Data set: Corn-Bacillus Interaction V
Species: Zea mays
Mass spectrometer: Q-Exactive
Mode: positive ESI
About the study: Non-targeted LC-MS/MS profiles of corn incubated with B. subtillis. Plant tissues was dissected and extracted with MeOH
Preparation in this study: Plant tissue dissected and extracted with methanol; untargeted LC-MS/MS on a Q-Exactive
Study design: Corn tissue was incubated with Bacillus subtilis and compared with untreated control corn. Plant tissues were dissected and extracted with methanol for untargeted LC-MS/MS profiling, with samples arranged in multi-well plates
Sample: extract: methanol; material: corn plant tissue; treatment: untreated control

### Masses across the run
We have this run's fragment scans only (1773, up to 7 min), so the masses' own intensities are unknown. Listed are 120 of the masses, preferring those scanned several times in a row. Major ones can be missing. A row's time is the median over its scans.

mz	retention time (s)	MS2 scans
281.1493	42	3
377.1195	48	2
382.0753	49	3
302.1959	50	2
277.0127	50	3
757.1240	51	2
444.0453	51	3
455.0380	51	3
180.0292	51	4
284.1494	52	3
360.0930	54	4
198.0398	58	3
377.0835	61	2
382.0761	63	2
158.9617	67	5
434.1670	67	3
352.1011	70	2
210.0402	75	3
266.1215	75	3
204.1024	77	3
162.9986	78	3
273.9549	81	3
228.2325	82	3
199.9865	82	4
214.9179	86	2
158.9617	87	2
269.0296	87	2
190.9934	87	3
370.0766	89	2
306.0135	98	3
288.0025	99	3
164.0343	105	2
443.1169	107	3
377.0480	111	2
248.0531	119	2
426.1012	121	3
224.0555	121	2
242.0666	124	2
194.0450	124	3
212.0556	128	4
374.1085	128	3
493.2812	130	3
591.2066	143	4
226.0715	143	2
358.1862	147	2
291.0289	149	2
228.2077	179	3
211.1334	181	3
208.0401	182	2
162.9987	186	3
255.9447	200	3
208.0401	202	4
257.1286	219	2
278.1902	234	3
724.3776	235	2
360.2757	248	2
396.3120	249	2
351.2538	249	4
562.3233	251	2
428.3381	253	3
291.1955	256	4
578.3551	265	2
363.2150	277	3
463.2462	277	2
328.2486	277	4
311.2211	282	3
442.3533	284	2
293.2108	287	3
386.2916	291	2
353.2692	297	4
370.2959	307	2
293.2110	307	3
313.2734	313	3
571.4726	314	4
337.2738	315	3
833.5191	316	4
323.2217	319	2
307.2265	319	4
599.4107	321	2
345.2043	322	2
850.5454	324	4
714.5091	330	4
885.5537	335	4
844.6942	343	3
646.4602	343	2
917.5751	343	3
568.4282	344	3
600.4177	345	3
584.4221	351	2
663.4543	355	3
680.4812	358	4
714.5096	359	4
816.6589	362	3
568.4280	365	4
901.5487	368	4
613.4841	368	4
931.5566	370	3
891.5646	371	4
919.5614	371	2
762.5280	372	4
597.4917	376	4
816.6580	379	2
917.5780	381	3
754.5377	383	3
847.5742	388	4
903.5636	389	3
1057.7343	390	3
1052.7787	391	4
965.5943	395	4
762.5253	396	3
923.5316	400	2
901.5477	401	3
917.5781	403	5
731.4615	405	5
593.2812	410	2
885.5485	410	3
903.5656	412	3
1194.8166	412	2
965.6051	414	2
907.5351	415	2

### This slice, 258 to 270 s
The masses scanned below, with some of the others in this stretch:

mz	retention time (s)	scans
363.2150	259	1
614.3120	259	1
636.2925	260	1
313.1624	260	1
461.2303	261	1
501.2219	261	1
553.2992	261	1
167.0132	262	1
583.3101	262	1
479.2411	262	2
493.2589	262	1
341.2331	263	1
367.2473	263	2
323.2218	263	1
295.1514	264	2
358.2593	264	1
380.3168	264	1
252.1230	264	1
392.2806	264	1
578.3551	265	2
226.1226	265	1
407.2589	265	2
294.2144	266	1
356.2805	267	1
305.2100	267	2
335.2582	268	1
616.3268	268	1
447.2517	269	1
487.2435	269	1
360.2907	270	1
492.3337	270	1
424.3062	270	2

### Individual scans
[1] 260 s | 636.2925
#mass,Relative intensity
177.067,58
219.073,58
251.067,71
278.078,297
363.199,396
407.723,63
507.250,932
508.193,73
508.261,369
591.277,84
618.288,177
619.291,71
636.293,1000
Ion C29H47N3NaO9S+, likely [M+Na]+ of C29H47N3O9S; structure open. Confidence 0.84.
Peaks: m/z 219.073 C9H12N2NaO3+ | m/z 507.250 C24H40N2NaO6S+ | m/z 636.293 C29H47N3NaO9S+ precursor

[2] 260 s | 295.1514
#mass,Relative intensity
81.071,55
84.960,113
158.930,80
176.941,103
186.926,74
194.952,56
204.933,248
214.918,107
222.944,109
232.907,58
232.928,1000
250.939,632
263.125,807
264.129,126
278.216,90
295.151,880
Ion C14H24NaO5+, likely [M+Na]+ of C14H24O5; structure open. Some main peaks are unassigned, so the spectrum may be mixed.

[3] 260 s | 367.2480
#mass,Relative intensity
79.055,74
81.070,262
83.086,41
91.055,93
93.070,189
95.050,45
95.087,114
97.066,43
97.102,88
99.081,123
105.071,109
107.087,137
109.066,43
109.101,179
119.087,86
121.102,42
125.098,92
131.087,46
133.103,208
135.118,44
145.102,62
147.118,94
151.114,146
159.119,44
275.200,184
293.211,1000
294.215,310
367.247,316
Best ion formula, uncertain: C21H35O5+. A better scan would help confirm this. Confidence 0.84.
Peaks: m/z 79.055 C6H7+ | m/z 81.070 C6H9+ | m/z 83.086 C6H11+ | m/z 91.055 C7H7+ | m/z 93.070 C7H9+ | m/z 95.050 C6H7O+ | m/z 97.102 C7H13+ | m/z 99.081 C6H11O+ | m/z 109.066 C7H9O+ | m/z 109.101 C8H13+ | m/z 119.087 C9H11+ | m/z 121.102 C9H13+ | m/z 131.087 C10H11+ | m/z 145.102 C11H13+ | m/z 275.200 C18H27O2+ (loss of C3H8O3) | m/z 293.211 C18H29O3+ (loss of C3H6O2) | m/z 367.247 C21H35O5+ precursor
Chance of each structure for C21H34O5 [M+H]+: Cortolone, CC12CCC(O)CC1CCC1C2C(=O)CC2(C)C1CCC2(O)C(O)CO: 10% | none of these: 90%

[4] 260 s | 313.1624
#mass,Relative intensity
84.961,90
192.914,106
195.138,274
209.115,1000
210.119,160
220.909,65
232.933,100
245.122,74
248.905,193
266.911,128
Best ion formula, uncertain: C14H26NaO6+. Another ion of the same compound would help confirm this. Confidence 0.72.
Peaks: m/z 195.138 C12H19O2+ | m/z 209.115 C10H18NaO3+

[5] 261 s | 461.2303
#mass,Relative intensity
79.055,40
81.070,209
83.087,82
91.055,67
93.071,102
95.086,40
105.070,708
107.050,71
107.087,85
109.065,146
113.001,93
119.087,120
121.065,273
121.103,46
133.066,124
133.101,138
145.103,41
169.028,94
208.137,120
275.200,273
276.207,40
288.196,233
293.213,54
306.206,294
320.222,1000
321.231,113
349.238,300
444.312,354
Small ions: 133.101 C10H13+, 107.087 C8H11+, 105.070 C8H9+, 91.055 C7H7+, 83.087 C6H11+, 81.070 C6H9+.

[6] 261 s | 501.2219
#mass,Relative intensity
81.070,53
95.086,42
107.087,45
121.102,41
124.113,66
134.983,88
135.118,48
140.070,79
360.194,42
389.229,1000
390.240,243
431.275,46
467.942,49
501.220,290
Small ions: 124.113 C8H14N+, 81.070 C6H9+.

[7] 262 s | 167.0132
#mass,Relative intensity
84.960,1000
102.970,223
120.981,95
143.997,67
Reads as inorganic or metal-containing ion. Confidence 0.80.

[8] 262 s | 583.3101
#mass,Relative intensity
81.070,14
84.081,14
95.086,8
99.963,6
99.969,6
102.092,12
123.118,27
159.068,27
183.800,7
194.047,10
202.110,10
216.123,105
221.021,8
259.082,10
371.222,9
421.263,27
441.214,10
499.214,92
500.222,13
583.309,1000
Small ions: 102.092 C5H12NO+, 95.086 C7H11+, 84.081 C5H10N+, 81.070 C6H9+.

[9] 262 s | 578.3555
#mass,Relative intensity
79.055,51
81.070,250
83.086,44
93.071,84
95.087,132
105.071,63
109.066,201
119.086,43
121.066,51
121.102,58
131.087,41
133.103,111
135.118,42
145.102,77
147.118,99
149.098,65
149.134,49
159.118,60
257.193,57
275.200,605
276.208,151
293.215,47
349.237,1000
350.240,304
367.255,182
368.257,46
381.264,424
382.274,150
Ion C28H52NO11+, likely [M+NH4]+ of C28H48O11; structure open.

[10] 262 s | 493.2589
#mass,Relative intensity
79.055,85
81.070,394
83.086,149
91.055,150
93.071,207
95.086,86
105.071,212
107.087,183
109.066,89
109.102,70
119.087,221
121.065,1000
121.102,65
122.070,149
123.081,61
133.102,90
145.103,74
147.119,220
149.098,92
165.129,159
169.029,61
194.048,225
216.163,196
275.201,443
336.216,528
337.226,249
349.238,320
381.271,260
Small ions: 133.102 C10H13+, 123.081 C8H11O+, 121.102 C9H13+, 121.065 C8H9O+, 109.102 C8H13+, 95.086 C7H11+, 91.055 C7H7+, 83.086 C6H11+, 81.070 C6H9+, 79.055 C6H7+.

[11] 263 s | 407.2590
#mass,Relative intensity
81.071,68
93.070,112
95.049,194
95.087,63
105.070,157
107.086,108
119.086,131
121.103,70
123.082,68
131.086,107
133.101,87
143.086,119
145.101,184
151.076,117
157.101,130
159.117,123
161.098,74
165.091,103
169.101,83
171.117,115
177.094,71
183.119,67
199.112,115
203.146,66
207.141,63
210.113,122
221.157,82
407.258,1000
Best ion formula, uncertain: C27H35O3+. Confidence 0.84.
Peaks: m/z 81.071 C6H9+ | m/z 93.070 C7H9+ | m/z 95.049 C6H7O+ | m/z 95.087 C7H11+ | m/z 105.070 C8H9+ | m/z 107.086 C8H11+ | m/z 119.086 C9H11+ | m/z 131.086 C10H11+ | m/z 133.101 C10H13+ | m/z 143.086 C11H11+ | m/z 145.101 C11H13+ | m/z 151.076 C9H11O2+ | m/z 157.101 C12H13+ | m/z 159.117 C12H15+ | m/z 165.091 C10H13O2+ | m/z 169.101 C13H13+ | m/z 171.117 C13H15+ | m/z 199.112 C14H15O+ | m/z 407.258 C27H35O3+ precursor

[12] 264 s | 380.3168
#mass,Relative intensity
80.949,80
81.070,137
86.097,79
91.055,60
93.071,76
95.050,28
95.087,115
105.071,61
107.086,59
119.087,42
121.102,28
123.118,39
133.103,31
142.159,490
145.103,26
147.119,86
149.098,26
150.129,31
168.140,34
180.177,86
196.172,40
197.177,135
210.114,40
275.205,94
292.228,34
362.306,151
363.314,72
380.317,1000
Best ion formula, uncertain: C23H42NO3+. A better scan would help confirm this. Confidence 0.77.
Peaks: m/z 81.070 C6H9+ | m/z 86.097 C5H12N+ | m/z 91.055 C7H7+ | m/z 93.071 C7H9+ | m/z 95.050 C6H7O+ | m/z 95.087 C7H11+ | m/z 105.071 C8H9+ | m/z 107.086 C8H11+ | m/z 121.102 C9H13+ | m/z 142.159 C9H20N+ | m/z 292.228 C18H30NO2+ (loss of C5H12O) | m/z 362.306 C23H40NO2+ (loss of H2O) | m/z 363.314 C23H41NO2+• | m/z 380.317 C23H42NO3+ precursor

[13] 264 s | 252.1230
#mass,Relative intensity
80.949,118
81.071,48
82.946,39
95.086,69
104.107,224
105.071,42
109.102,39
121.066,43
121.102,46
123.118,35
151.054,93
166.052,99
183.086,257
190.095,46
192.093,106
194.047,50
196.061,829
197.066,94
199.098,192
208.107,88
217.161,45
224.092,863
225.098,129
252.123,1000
Best ion formula, uncertain: C13H18NO4+. Confidence 0.70.
Peaks: m/z 81.071 C6H9+ | m/z 95.086 C7H11+ | m/z 104.107 C5H14NO+ | m/z 109.102 C8H13+ | m/z 121.102 C9H13+ | m/z 151.054 C12H7+ | m/z 196.061 C9H10NO4+ (loss of C4H8) | m/z 199.098 C13H13NO+• | m/z 224.092 C11H14NO4+ (loss of C2H4) | m/z 252.123 C13H18NO4+ precursor
Chance of each structure for C13H17NO4 [M+H]+: CCOC(=O)c1cc(C(=O)OCC)c(C)nc1C: 38% | none of these: 62%

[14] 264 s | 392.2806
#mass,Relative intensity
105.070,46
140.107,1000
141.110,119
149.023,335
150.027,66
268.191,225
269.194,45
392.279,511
Ranked ion formulas (unconfirmed): C23H38NO4+ 0.81. Under C23H38NO4+: fragments: 268.191 C15H26NO3+, 149.023 C8H5O3+, 140.107 C8H14NO+, 105.070 C8H9+.

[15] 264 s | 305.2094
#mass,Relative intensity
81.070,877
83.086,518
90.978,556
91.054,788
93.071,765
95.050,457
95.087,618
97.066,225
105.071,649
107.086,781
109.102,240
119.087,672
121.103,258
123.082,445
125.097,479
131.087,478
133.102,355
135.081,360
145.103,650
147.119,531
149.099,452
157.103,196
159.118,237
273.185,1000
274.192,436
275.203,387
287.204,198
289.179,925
Small ions: 107.086 C8H11+, 97.066 C6H9O+, 95.050 C6H7O+, 93.071 C7H9+, 91.054 C7H7+, 83.086 C6H11+, 81.070 C6H9+.

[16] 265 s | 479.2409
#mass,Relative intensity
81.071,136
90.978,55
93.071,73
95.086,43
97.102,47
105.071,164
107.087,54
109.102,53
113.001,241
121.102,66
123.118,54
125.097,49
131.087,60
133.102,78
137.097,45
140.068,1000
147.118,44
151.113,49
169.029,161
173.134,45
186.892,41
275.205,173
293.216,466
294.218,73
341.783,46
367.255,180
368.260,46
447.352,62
Small ions: 123.118 C9H15+, 93.071 C7H9+, 81.071 C6H9+.

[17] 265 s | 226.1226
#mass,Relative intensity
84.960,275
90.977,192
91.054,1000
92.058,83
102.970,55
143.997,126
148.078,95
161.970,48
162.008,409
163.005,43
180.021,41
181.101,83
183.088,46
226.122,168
Best ion formula, uncertain: C15H16NO+.

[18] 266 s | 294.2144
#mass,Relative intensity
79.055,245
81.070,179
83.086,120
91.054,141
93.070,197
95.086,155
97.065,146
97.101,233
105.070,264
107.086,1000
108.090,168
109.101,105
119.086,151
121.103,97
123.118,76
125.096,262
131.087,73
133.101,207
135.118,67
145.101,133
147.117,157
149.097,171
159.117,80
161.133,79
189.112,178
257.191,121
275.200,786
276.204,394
Ion formula C18H29O3+; adduct and structure open. What was isolated is the M+1 isotope of that ion. Confidence 0.98.

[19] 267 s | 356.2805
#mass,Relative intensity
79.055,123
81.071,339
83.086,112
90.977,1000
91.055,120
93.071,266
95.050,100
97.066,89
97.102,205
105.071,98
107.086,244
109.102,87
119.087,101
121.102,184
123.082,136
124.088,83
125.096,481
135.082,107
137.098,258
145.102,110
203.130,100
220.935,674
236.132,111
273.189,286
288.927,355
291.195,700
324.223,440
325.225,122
Small ions: 121.102 C9H13+, 109.102 C8H13+, 107.086 C8H11+, 97.102 C7H13+, 97.066 C6H9O+, 95.050 C6H7O+, 91.055 C7H7+, 83.086 C6H11+, 81.071 C6H9+, 79.055 C6H7+.

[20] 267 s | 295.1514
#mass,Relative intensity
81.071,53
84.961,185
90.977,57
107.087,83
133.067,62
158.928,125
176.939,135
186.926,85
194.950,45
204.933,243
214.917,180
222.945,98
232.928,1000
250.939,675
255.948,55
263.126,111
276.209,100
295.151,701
Ion C14H24NaO5+, likely [M+Na]+ of C14H24O5; structure open. Some main peaks are unassigned, so the spectrum may be mixed.

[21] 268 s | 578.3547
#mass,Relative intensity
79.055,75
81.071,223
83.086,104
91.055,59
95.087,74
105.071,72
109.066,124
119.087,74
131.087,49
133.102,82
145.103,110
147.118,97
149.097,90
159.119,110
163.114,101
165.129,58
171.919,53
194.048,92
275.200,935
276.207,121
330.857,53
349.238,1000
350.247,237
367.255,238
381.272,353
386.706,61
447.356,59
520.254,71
Ion formula C28H52NO11+; adduct and structure open. Confidence 0.93.
Peaks: m/z 79.055 C6H7+ | m/z 81.071 C6H9+ | m/z 83.086 C6H11+ | m/z 91.055 C7H7+ | m/z 95.087 C7H11+ | m/z 105.071 C8H9+ | m/z 119.087 C9H11+ | m/z 133.102 C10H13+ | m/z 149.097 C10H13O+ | m/z 275.200 C18H27O2+ | m/z 350.247 C21H34O4+•

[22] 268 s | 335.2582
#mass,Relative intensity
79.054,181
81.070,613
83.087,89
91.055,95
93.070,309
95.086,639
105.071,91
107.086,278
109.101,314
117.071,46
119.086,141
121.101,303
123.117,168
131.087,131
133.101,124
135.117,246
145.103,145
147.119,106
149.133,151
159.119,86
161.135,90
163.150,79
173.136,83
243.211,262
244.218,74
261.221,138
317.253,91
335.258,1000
Tentatively the lipid MG 18:3 (C21H36O4, [M+H-H2O]+). Confidence 0.68.
Peaks: m/z 79.054 C6H7+ | m/z 81.070 C6H9+ | m/z 91.055 C7H7+ | m/z 93.070 C7H9+ | m/z 95.086 C7H11+ | m/z 107.086 C8H11+ | m/z 109.101 C8H13+ | m/z 117.071 C9H9+ | m/z 119.086 C9H11+ | m/z 121.101 C9H13+ | m/z 123.117 C9H15+ | m/z 133.101 C10H13+ | m/z 135.117 C10H15+ | m/z 149.133 C11H17+ | m/z 243.211 C18H27+ (loss of C3H8O3) | m/z 244.218 C18H28+• | m/z 261.221 C18H29O+ (loss of C3H6O2) | m/z 335.258 C21H35O3+ precursor

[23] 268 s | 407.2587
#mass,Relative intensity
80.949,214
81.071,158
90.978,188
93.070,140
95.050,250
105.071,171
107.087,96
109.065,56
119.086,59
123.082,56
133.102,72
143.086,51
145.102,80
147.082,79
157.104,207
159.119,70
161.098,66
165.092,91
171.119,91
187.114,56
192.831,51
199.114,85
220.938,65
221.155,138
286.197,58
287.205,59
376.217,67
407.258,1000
Best ion formula, uncertain: C27H35O3+.

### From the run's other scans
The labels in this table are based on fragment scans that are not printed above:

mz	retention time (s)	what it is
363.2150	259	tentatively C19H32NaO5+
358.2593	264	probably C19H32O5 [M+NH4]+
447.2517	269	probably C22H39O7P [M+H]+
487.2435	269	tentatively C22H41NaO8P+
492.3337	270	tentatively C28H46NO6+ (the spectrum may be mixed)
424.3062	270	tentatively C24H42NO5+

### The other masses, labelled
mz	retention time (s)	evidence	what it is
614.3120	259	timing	probably [M+H]+ of the molecule that gives 636.2925 (C29H47N3O9S)
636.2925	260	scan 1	probably C29H47N3O9S [M+Na]+
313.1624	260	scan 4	tentatively C14H26NaO6+
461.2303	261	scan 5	no label
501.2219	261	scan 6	no label
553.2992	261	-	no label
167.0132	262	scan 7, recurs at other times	probably an inorganic or metal-containing ion (perhaps background, or a peak's tail)
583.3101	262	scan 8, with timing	probably [M+Na]+ of the molecule that gives 578.3551 (C28H48O11)
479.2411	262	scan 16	no label
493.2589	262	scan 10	no label
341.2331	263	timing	probably [M+H]+ of the molecule that gives 358.2593 (C19H32O5)
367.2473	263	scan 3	tentatively C21H35O5+
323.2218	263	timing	probably [M+H-H2O]+ of the molecule that gives 358.2593 (C19H32O5)
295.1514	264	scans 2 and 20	probably C14H24O5 [M+Na]+ (the spectrum may be mixed)
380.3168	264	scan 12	tentatively C23H42NO3+
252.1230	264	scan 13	tentatively C13H18NO4+
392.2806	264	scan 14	no label
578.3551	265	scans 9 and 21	probably C28H48O11 [M+NH4]+
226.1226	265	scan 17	tentatively C15H16NO+
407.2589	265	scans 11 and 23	tentatively C27H35O3+
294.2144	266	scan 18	perhaps an isotope peak of C18H29O3+
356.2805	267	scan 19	no label
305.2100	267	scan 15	no label
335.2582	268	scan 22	tentatively MG 18:3, C21H36O4 [M+H-H2O]+
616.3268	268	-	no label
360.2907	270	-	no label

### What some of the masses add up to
- At 260 s, 2 masses probably come from one molecule, C29H47N3O9S: 636.2925 [M+Na]+ and 614.3120 [M+H]+.
- At 264 s, 3 masses probably come from one molecule, C19H32O5: 358.2593 [M+NH4]+, 341.2331 [M+H]+ and 323.2218 [M+H-H2O]+.
- At 265 s, 2 masses probably come from one molecule, C28H48O11: 578.3551 [M+NH4]+ and 583.3101 [M+Na]+.